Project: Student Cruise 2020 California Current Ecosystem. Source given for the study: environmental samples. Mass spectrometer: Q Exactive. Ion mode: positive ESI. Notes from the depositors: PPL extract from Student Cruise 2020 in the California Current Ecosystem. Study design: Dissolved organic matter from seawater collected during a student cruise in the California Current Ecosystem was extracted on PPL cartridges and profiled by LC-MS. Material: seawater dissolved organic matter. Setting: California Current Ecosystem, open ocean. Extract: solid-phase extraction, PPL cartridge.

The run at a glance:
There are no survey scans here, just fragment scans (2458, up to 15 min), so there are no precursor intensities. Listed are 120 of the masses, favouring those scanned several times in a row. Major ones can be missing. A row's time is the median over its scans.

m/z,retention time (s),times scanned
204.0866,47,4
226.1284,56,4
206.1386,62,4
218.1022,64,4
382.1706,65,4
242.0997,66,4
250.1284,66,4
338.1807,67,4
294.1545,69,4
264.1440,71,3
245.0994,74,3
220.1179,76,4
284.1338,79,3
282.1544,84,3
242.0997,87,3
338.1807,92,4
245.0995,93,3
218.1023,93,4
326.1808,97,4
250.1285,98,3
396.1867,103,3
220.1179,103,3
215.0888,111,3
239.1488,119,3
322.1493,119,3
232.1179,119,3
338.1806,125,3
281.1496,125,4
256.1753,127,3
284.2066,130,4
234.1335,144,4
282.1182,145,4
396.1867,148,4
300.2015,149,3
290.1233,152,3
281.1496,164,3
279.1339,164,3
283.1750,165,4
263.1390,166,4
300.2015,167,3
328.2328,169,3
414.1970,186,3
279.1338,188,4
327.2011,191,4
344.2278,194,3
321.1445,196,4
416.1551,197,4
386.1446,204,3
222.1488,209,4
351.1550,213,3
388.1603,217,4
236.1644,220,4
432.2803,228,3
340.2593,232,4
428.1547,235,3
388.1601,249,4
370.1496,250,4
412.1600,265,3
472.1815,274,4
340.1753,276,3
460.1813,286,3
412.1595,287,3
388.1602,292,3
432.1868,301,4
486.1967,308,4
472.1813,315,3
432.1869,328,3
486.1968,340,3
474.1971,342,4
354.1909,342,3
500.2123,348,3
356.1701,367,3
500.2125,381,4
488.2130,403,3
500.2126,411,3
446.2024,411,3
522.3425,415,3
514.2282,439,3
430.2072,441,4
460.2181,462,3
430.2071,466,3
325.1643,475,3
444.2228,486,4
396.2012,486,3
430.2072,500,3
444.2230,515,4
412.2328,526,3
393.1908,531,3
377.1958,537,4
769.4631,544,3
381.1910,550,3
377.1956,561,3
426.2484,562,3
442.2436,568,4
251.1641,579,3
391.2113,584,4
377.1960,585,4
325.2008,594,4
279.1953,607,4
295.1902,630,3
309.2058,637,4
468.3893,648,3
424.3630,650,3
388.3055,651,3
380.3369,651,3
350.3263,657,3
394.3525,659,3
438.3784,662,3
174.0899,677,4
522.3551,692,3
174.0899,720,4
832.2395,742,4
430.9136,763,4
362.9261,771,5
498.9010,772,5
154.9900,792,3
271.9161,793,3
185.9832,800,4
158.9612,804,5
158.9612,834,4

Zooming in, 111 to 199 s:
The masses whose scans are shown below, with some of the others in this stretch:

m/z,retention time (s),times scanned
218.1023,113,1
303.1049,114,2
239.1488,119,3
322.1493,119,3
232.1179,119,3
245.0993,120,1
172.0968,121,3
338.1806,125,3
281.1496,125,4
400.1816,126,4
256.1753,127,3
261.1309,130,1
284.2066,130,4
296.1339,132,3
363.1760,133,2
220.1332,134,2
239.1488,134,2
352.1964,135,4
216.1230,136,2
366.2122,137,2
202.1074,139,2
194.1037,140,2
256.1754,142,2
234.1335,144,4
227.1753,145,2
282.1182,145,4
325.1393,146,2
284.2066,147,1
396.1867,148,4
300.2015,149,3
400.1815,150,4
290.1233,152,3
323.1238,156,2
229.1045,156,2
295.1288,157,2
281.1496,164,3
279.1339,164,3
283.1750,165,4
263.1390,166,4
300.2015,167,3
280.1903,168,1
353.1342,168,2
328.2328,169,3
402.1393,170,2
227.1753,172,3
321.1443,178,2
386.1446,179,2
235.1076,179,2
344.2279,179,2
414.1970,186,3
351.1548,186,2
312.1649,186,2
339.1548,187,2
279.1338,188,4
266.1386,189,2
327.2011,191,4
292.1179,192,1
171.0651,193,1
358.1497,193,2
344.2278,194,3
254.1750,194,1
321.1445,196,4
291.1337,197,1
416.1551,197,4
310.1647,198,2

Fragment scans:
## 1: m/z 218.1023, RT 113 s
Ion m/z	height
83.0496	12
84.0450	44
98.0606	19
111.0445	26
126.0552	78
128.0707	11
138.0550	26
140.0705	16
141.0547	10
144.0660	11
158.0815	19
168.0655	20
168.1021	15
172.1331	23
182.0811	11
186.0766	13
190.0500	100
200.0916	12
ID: Ion formula C9H16NO5+; adduct and structure open.
Peaks: 83.0496 C5H7O+; 84.0450 C4H6NO+; 98.0606 C5H8NO+; 111.0445 C6H7O2+; 126.0552 C6H8NO2+ loss of C3H8O3; 128.0707 C6H10NO2+ loss of C3H6O3; 138.0550 C7H8NO2+; 140.0705 C7H10NO2+ loss of C2H6O3; 141.0547 C7H9O3+ loss of C2H7NO2; 144.0660 C6H10NO3+ loss of C3H6O2; 158.0815 C7H12NO3+ loss of C2H4O2; 168.0655 C8H10NO3+; 182.0811 C9H12NO3+ loss of 2 H2O; 186.0766 C8H12NO4+ loss of CH4O; 200.0916 C9H14NO4+ loss of H2O

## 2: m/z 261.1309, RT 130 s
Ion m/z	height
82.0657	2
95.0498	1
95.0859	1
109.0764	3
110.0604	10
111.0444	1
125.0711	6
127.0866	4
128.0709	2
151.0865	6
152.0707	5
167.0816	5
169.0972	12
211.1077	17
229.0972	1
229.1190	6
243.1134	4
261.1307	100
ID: Ion formula C10H22NaO6+; adduct and structure open. This ion alone may not settle the call.

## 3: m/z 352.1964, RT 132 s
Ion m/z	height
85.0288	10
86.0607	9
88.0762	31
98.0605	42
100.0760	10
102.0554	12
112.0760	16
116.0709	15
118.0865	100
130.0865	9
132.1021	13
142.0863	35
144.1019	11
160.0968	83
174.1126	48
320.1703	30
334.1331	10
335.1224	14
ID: C15H30NO8+; most likely C15H29NO8 as [M+H]+. No structure assigned. Likely class: Organooxygen compounds.
Peaks: 85.0288 C4H5O2+; 86.0607 C4H8NO+; 88.0762 C4H10NO+; 98.0605 C5H8NO+; 100.0760 C5H10NO+; 102.0554 C4H8NO2+; 112.0760 C6H10NO+; 116.0709 C5H10NO2+; 118.0865 C5H12NO2+; 130.0865 C6H12NO2+; 132.1021 C6H14NO2+; 142.0863 C7H12NO2+; 144.1019 C7H14NO2+; 160.0968 C7H14NO3+; 174.1126 C8H16NO3+; 320.1703 C14H26NO7+ loss of CH4O

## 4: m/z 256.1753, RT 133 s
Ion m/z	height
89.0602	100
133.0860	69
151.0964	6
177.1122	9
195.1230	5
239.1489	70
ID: Best structure, with high confidence: pentaethylene glycol, OCCOCCOCCOCCOCCO (C10H22O6, [M+NH4]+). Likely class: Organooxygen compounds.
Peaks: 89.0602 C4H9O2+ (*CCOCCO); 133.0860 C6H13O3+ (*CCOCCOCCO); 151.0964 C6H15O4+ (*OCCOCCOCCO); 177.1122 C8H17O4+ (*CCOCCOCCOCCO); 195.1230 C8H19O5+ (*OCCOCCOCCOCCO); 239.1489 C10H23O6+ loss of NH3
Possible structures for C10H22O6 [M+NH4]+ (probability): pentaethylene glycol, OCCOCCOCCOCCOCCO (0.91); other (0.09)

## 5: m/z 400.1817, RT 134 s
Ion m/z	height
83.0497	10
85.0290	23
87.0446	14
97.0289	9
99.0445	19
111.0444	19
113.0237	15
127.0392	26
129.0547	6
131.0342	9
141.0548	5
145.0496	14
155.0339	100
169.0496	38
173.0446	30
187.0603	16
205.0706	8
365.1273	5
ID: C15H30NO11+; most likely C15H26O11 as [M+NH4]+. No structure assigned. Likely class: Organooxygen compounds.
Peaks: 83.0497 C5H7O+; 85.0290 C4H5O2+; 87.0446 C4H7O2+; 97.0289 C5H5O2+; 99.0445 C5H7O2+; 111.0444 C6H7O2+; 113.0237 C5H5O3+; 127.0392 C6H7O3+; 129.0547 C6H9O3+; 131.0342 C5H7O4+; 141.0548 C7H9O3+; 145.0496 C6H9O4+; 155.0339 C7H7O4+; 169.0496 C8H9O4+; 173.0446 C7H9O5+; 187.0603 C8H11O5+; 205.0706 C8H13O6+

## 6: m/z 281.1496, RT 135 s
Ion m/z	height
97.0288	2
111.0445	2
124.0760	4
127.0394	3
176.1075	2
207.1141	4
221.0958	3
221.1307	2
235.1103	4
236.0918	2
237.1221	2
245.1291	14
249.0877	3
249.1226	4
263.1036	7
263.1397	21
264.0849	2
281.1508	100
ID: Ion formula C14H21N2O4+; adduct and structure open.
Peaks: 97.0288 C5H5O2+; 111.0445 C6H7O2+; 124.0760 C7H10NO+; 127.0394 C6H7O3+; 176.1075 C11H14NO+; 207.1141 C11H15N2O2+ loss of C3H6O2; 236.0918 C12H14NO4+ loss of C2H7N; 245.1291 C14H17N2O2+ loss of 2 H2O; 263.1397 C14H19N2O3+ loss of H2O; 281.1508 C14H21N2O4+ (precursor)

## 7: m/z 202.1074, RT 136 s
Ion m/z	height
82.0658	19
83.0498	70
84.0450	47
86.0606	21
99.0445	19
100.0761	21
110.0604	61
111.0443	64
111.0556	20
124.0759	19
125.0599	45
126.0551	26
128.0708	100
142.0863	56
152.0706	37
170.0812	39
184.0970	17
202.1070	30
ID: Ion formula C9H16NO4+; adduct and structure open. May be an in-source fragment.
Peaks: 82.0658 C5H8N+; 83.0498 C5H7O+; 84.0450 C4H6NO+; 86.0606 C4H8NO+; 99.0445 C5H7O2+; 100.0761 C5H10NO+; 110.0604 C6H8NO+ loss of C3H8O3; 111.0443 C6H7O2+ loss of C3H9NO2; 124.0759 C7H10NO+ loss of C2H6O3; 125.0599 C7H9O2+ loss of C2H7NO2; 126.0551 C6H8NO2+ loss of C3H8O2; 128.0708 C6H10NO2+ loss of C3H6O2; 142.0863 C7H12NO2+ loss of C2H4O2; 152.0706 C8H10NO2+; 170.0812 C8H12NO3+ loss of CH4O; 184.0970 C9H14NO3+ loss of H2O; 202.1070 C9H16NO4+ (precursor)

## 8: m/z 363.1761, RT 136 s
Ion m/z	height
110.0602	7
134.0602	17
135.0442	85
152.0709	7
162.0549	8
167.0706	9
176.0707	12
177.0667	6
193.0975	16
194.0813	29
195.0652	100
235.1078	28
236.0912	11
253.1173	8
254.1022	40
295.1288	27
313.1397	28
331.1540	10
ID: C15H27N2O8+; most likely C15H26N2O8 as [M+H]+. No structure assigned. Likely class: Organooxygen compounds.
Peaks: 110.0602 C6H8NO+; 134.0602 C8H8NO+; 135.0442 C8H7O2+; 152.0709 C8H10NO2+; 162.0549 C9H8NO2+; 167.0706 C9H11O3+; 176.0707 C10H10NO2+; 177.0667 C9H9N2O2+; 193.0975 C10H13N2O2+; 194.0813 C10H12NO3+; 195.0652 C10H11O4+; 235.1078 C12H15N2O3+; 254.1022 C12H16NO5+; 295.1288 C14H19N2O5+; 313.1397 C14H21N2O6+
Possible structures for C15H26N2O8 [M+H]+ (probability): COC(=O)C1(OC)CC(O)C(NC(C)=O)C(C(NC(C)=O)C(C)O)O1 (in silico) (0.14); other (0.86)

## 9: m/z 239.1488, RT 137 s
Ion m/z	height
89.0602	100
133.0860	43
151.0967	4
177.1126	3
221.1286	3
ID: Ion formula C10H23O6+; adduct and structure open. Likely class: Organooxygen compounds. May be an in-source fragment.
Peaks: 89.0602 C4H9O2+; 133.0860 C6H13O3+

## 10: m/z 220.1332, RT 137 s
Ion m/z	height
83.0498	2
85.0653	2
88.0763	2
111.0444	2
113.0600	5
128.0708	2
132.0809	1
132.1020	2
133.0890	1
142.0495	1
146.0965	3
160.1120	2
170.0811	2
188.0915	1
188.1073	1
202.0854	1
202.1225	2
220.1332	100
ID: C13H18NO2+; most likely C13H17NO2 as [M+H]+. No structure assigned.
Peaks: 83.0498 C5H7O+; 85.0653 C5H9O+; 88.0763 C4H10NO+; 111.0444 C6H7O2+; 113.0600 C6H9O2+; 128.0708 C6H10NO2+ loss of C7H8; 132.0809 C9H10N+ loss of C4H8O2; 132.1020 C6H14NO2+ loss of C7H4; 133.0890 C9H11N+•; 146.0965 C10H12N+ loss of C3H6O2; 160.1120 C11H14N+ loss of C2H4O2; 188.1073 C12H14NO+ loss of CH4O; 202.1225 C13H16NO+ loss of H2O; 220.1332 C13H18NO2+ (precursor)
Possible structures for C13H17NO2 [M+H]+ (probability): Fuzanin D, Cc1cccnc1C=CC=CC(O)C(C)O (0.12); other (0.88)

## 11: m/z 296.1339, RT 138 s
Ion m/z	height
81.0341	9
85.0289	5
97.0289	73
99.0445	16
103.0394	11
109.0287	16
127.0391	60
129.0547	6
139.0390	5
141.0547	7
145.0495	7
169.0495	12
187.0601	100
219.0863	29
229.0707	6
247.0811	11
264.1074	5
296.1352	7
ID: C11H22NO8+; most likely C11H18O8 as [M+NH4]+. No structure assigned.
Peaks: 81.0341 C5H5O+; 85.0289 C4H5O2+; 97.0289 C5H5O2+; 99.0445 C5H7O2+; 103.0394 C4H7O3+; 109.0287 C6H5O2+; 127.0391 C6H7O3+; 129.0547 C6H9O3+; 139.0390 C7H7O3+; 141.0547 C7H9O3+; 145.0495 C6H9O4+; 169.0495 C8H9O4+; 187.0601 C8H11O5+; 219.0863 C9H15O6+ loss of C2H7NO2; 229.0707 C10H13O6+; 247.0811 C10H15O7+; 296.1352 C11H22NO8+ (precursor)

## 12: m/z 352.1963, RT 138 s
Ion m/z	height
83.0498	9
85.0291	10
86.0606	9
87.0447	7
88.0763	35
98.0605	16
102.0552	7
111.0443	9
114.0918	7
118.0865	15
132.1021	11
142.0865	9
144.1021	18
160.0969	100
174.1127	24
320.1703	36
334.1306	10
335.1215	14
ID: C15H30NO8+; most likely C15H29NO8 as [M+H]+. No structure assigned. Likely class: Organooxygen compounds.
Peaks: 83.0498 C5H7O+; 85.0291 C4H5O2+; 86.0606 C4H8NO+; 87.0447 C4H7O2+; 88.0763 C4H10NO+; 98.0605 C5H8NO+; 102.0552 C4H8NO2+; 111.0443 C6H7O2+; 114.0918 C6H12NO+; 118.0865 C5H12NO2+; 132.1021 C6H14NO2+; 142.0865 C7H12NO2+; 144.1021 C7H14NO2+; 160.0969 C7H14NO3+; 174.1127 C8H16NO3+; 320.1703 C14H26NO7+ loss of CH4O

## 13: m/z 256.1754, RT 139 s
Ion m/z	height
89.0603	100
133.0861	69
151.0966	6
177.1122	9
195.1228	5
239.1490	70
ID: Best structure, with high confidence: pentaethylene glycol, OCCOCCOCCOCCOCCO (C10H22O6, [M+NH4]+). Likely class: Organooxygen compounds.
Peaks: 89.0603 C4H9O2+ (*CCOCCO); 133.0861 C6H13O3+ (*CCOCCOCCO); 151.0966 C6H15O4+ (*OCCOCCOCCO); 177.1122 C8H17O4+ (*CCOCCOCCOCCO); 195.1228 C8H19O5+ (*OCCOCCOCCOCCO); 239.1490 C10H23O6+ loss of NH3
Possible structures for C10H22O6 [M+NH4]+ (probability): pentaethylene glycol, OCCOCCOCCOCCOCCO (0.91); other (0.09)

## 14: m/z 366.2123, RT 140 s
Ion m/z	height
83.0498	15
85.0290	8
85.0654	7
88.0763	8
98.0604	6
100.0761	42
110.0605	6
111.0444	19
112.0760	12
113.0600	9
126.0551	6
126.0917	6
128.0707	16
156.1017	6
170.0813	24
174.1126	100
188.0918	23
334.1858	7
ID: C16H32NO8+; most likely C16H31NO8 as [M+H]+. No structure assigned. Likely class: Organooxygen compounds.
Peaks: 83.0498 C5H7O+; 85.0290 C4H5O2+; 85.0654 C5H9O+; 88.0763 C4H10NO+; 98.0604 C5H8NO+; 100.0761 C5H10NO+; 110.0605 C6H8NO+; 111.0444 C6H7O2+; 112.0760 C6H10NO+; 113.0600 C6H9O2+; 126.0551 C6H8NO2+; 126.0917 C7H12NO+; 128.0707 C6H10NO2+; 156.1017 C8H14NO2+; 170.0813 C8H12NO3+; 174.1126 C8H16NO3+; 188.0918 C8H14NO4+

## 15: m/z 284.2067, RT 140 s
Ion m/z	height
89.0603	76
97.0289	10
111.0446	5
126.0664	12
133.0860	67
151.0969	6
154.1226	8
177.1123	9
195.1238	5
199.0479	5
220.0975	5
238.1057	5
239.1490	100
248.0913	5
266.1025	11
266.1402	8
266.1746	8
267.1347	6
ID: C12H30NO6+; most likely C12H26O6 as [M+NH4]+. No structure assigned. Likely class: Organooxygen compounds.
Peaks: 89.0603 C4H9O2+; 97.0289 C5H5O2+; 111.0446 C6H7O2+; 133.0860 C6H13O3+; 151.0969 C6H15O4+; 154.1226 C9H16NO+; 195.1238 C8H19O5+ loss of C4H11NO; 239.1490 C10H23O6+ loss of C2H7N
Possible structures for C12H26O6 [M+NH4]+ (probability): 3,6,9,12,15-Pentaoxaheptadecan-1-ol, CCOCCOCCOCCOCCOCCO (0.41); other (0.59)

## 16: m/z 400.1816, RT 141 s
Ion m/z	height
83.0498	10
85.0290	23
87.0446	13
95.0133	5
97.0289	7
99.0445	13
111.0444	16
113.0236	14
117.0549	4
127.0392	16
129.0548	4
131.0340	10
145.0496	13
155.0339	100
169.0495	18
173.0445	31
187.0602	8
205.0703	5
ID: C15H30NO11+; most likely C15H26O11 as [M+NH4]+. No structure assigned. Likely class: Organooxygen compounds.
Peaks: 83.0498 C5H7O+; 85.0290 C4H5O2+; 87.0446 C4H7O2+; 95.0133 C5H3O2+; 97.0289 C5H5O2+; 99.0445 C5H7O2+; 111.0444 C6H7O2+; 113.0236 C5H5O3+; 117.0549 C5H9O3+; 127.0392 C6H7O3+; 129.0548 C6H9O3+; 131.0340 C5H7O4+; 145.0496 C6H9O4+; 155.0339 C7H7O4+; 169.0495 C8H9O4+; 173.0445 C7H9O5+; 187.0602 C8H11O5+; 205.0703 C8H13O6+

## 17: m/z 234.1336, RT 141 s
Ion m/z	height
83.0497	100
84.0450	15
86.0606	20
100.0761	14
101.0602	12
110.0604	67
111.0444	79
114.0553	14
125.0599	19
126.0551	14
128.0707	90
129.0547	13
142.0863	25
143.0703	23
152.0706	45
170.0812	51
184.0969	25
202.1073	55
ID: Ion formula probably C10H20NO5+.
Peaks: 83.0497 C5H7O+; 84.0450 C4H6NO+; 86.0606 C4H8NO+; 100.0761 C5H10NO+; 101.0602 C5H9O2+; 110.0604 C6H8NO+; 111.0444 C6H7O2+; 114.0553 C5H8NO2+; 125.0599 C7H9O2+; 126.0551 C6H8NO2+; 128.0707 C6H10NO2+; 129.0547 C6H9O3+; 142.0863 C7H12NO2+ loss of C3H8O3; 143.0703 C7H11O3+ loss of C3H9NO2; 152.0706 C8H10NO2+; 170.0812 C8H12NO3+; 184.0969 C9H14NO3+; 202.1073 C9H16NO4+ loss of CH4O

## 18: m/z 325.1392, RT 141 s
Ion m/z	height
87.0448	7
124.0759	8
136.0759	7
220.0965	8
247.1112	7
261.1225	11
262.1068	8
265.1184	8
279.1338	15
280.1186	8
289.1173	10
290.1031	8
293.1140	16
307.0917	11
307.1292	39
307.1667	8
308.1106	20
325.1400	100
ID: Ion formula C15H21N2O6+; adduct and structure open.
Peaks: 87.0448 C4H7O2+; 124.0759 C7H10NO+; 136.0759 C8H10NO+; 220.0965 C12H14NO3+; 265.1184 C13H17N2O4+ loss of C2H4O2; 279.1338 C14H19N2O4+ loss of CH2O2; 280.1186 C14H18NO5+ loss of CH3NO; 290.1031 C15H16NO5+ loss of H2O + NH3; 293.1140 C14H17N2O5+ loss of CH4O; 307.1292 C15H19N2O5+ loss of H2O; 325.1400 C15H21N2O6+ (precursor)

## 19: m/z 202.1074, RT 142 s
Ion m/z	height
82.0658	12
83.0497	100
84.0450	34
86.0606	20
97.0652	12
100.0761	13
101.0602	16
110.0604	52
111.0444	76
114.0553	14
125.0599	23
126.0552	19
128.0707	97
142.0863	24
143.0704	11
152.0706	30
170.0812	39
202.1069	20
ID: Ion formula C9H16NO4+; adduct and structure open.
Peaks: 82.0658 C5H8N+; 83.0497 C5H7O+; 84.0450 C4H6NO+; 86.0606 C4H8NO+; 97.0652 C6H9O+; 100.0761 C5H10NO+; 101.0602 C5H9O2+; 110.0604 C6H8NO+ loss of C3H8O3; 111.0444 C6H7O2+ loss of C3H9NO2; 114.0553 C5H8NO2+ loss of C4H8O2; 125.0599 C7H9O2+ loss of C2H7NO2; 126.0552 C6H8NO2+ loss of C3H8O2; 128.0707 C6H10NO2+ loss of C3H6O2; 142.0863 C7H12NO2+ loss of C2H4O2; 143.0704 C7H11O3+ loss of C2H5NO; 152.0706 C8H10NO2+; 170.0812 C8H12NO3+ loss of CH4O; 202.1069 C9H16NO4+ (precursor)

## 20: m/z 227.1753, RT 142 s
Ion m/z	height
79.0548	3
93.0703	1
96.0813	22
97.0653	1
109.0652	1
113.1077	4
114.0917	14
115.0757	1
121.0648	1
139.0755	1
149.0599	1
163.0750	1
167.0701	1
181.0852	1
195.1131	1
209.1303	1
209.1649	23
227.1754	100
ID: Ion formula C12H23N2O2+; adduct and structure open.
Peaks: 79.0548 C6H7+; 96.0813 C6H10N+; 97.0653 C6H9O+; 113.1077 C6H13N2+; 114.0917 C6H12NO+; 115.0757 C6H11O2+; 209.1649 C12H21N2O+ loss of H2O; 227.1754 C12H23N2O2+ (precursor)

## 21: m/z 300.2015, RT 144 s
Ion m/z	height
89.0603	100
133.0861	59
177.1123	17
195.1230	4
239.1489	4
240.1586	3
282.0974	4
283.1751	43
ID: Best structure, with high confidence: Hexaethylene glycol, OCCOCCOCCOCCOCCOCCO (C12H26O7, [M+NH4]+). Likely class: Organooxygen compounds.
Peaks: 89.0603 C4H9O2+ (*CCOCCO); 133.0861 C6H13O3+ (*CCOCCOCCO); 239.1489 C10H23O6+ (*OCCOCCOCCOCCOCCO); 283.1751 C12H27O7+ loss of NH3
Possible structures for C12H26O7 [M+NH4]+ (probability): Hexaethylene glycol, OCCOCCOCCOCCOCCOCCO (0.94); other (0.06)

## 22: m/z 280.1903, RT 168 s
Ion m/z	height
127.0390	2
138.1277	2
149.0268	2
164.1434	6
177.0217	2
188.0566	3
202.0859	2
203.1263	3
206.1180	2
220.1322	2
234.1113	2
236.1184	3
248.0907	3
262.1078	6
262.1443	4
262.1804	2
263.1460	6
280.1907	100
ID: Ion formula probably C16H26NO3+. This spectrum alone may not be enough to confirm it.

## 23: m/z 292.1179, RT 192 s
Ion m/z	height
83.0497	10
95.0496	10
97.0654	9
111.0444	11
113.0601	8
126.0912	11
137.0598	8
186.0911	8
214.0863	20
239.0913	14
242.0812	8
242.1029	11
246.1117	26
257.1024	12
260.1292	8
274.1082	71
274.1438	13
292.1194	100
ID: Ion formula C15H18NO5+; adduct and structure open.
Peaks: 83.0497 C5H7O+; 95.0496 C6H7O+; 97.0654 C6H9O+; 111.0444 C6H7O2+; 113.0601 C6H9O2+; 126.0912 C7H12NO+; 137.0598 C8H9O2+; 186.0911 C12H12NO+; 214.0863 C13H12NO2+ loss of C2H6O3; 239.0913 C12H15O5+ loss of C3H3N; 242.0812 C14H12NO3+; 242.1029 C11H16NO5+ loss of C4H2; 274.1082 C15H16NO4+ loss of H2O; 292.1194 C15H18NO5+ (precursor)

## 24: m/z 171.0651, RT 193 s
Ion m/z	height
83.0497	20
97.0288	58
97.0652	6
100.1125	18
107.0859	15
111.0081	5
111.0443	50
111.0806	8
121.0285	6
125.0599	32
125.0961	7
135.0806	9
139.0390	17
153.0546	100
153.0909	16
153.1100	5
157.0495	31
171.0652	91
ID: Ion formula C8H11O4+; adduct and structure open.
Peaks: 83.0497 C5H7O+ loss of C3H4O3; 97.0288 C5H5O2+ loss of C3H6O2; 97.0652 C6H9O+ loss of C2H2O3; 111.0081 C5H3O3+ loss of C3H8O; 111.0443 C6H7O2+ loss of C2H4O2; 121.0285 C7H5O2+; 125.0599 C7H9O2+ loss of CH2O2; 139.0390 C7H7O3+ loss of CH4O; 153.0546 C8H9O3+ loss of H2O; 157.0495 C7H9O4+ loss of CH2; 171.0652 C8H11O4+ (precursor)

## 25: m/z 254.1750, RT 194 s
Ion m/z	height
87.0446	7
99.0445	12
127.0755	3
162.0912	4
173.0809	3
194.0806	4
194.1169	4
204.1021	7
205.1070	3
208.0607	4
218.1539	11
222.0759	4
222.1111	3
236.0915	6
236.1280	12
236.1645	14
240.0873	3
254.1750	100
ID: Ion formula C14H24NO3+; adduct and structure open.
Peaks: 87.0446 C4H7O2+; 99.0445 C5H7O2+; 127.0755 C7H11O2+; 218.1539 C14H20NO+ loss of 2 H2O; 236.1645 C14H22NO2+ loss of H2O; 254.1750 C14H24NO3+ (precursor)

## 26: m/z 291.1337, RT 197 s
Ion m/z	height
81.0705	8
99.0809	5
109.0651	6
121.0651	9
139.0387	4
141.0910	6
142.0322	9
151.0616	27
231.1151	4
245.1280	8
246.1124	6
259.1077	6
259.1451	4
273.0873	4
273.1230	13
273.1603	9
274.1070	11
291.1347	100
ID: C15H19N2O4+; most likely C15H18N2O4 as [M+H]+. No structure assigned.

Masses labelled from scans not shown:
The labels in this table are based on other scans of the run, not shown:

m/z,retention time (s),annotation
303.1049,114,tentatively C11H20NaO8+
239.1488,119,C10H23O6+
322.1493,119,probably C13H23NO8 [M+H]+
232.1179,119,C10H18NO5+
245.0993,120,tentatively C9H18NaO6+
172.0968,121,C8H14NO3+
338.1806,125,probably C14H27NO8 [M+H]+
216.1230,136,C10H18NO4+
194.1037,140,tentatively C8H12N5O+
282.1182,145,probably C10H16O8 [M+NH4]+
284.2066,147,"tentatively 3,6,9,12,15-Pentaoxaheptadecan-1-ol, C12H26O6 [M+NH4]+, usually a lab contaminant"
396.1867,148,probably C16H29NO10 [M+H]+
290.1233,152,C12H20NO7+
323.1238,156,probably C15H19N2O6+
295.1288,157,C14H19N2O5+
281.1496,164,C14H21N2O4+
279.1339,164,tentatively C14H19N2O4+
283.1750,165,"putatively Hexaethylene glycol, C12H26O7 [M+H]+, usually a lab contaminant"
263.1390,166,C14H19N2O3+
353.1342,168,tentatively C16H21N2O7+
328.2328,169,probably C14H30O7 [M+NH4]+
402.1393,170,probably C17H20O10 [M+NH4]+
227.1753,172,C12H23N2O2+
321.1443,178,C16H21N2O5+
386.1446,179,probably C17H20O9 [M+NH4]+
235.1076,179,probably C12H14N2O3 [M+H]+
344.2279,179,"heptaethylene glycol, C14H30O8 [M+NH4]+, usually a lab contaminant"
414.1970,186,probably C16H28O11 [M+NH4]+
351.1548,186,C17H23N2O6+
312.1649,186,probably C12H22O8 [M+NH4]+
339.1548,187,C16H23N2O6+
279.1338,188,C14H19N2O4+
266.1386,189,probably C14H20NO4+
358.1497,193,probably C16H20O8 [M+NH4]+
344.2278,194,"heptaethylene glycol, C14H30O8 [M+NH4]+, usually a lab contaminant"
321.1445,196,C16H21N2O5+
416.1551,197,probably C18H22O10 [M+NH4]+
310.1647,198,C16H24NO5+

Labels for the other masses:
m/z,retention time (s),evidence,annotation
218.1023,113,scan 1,C9H16NO5+
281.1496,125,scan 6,C14H21N2O4+
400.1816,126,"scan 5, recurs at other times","probably C15H26O11 [M+NH4]+ (perhaps background, or a peak's tail)"
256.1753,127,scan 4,"pentaethylene glycol, C10H22O6 [M+NH4]+, usually a lab contaminant"
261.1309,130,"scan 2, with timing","probably [M+Na]+ of the molecule that gives 256.1753 (pentaethylene glycol), usually a lab contaminant"
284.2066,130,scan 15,probably C12H26O6 [M+NH4]+
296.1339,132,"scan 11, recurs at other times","probably C11H18O8 [M+NH4]+ (perhaps background, or a peak's tail)"
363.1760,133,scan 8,probably C15H26N2O8 [M+H]+
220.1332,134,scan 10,probably C13H17NO2 [M+H]+
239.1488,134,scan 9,C10H23O6+
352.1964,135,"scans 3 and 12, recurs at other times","probably C15H29NO8 [M+H]+ (perhaps background, or a peak's tail)"
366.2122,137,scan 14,probably C16H31NO8 [M+H]+
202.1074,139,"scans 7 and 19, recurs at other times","C9H16NO4+ (perhaps background, or a peak's tail)"
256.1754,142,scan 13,"pentaethylene glycol, C10H22O6 [M+NH4]+, usually a lab contaminant"
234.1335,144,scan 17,tentatively C10H20NO5+
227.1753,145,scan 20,C12H23N2O2+
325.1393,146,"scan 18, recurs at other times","C15H21N2O6+ (perhaps background, or a peak's tail)"
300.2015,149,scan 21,"Hexaethylene glycol, C12H26O7 [M+NH4]+, usually a lab contaminant"
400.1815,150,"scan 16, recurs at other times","probably C15H26O11 [M+NH4]+ (perhaps background, or a peak's tail)"
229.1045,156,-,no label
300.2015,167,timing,"probably [M+NH4]+ of the molecule that gives 283.1750 (putatively Hexaethylene glycol), usually a lab contaminant"
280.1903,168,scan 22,tentatively C16H26NO3+
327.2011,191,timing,"probably [M+H]+ of the molecule that gives 344.2278 (heptaethylene glycol), usually a lab contaminant"
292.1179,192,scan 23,C15H18NO5+
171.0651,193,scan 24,C8H11O4+
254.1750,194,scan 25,C14H24NO3+
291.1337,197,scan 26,probably C15H18N2O4 [M+H]+

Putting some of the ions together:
- At 127 s, 2 masses probably come from one molecule, pentaethylene glycol (C10H22O6), usually a lab contaminant: 256.1753 [M+NH4]+ and 261.1309 [M+Na]+.
- At 165 s, 2 masses probably come from one molecule, putatively Hexaethylene glycol (C12H26O7), usually a lab contaminant: 283.1750 [M+H]+ and 300.2015 [M+NH4]+.
- At 194 s, 2 masses probably come from one molecule, heptaethylene glycol (C14H30O8), usually a lab contaminant: 344.2278 [M+NH4]+ and 327.2011 [M+H]+.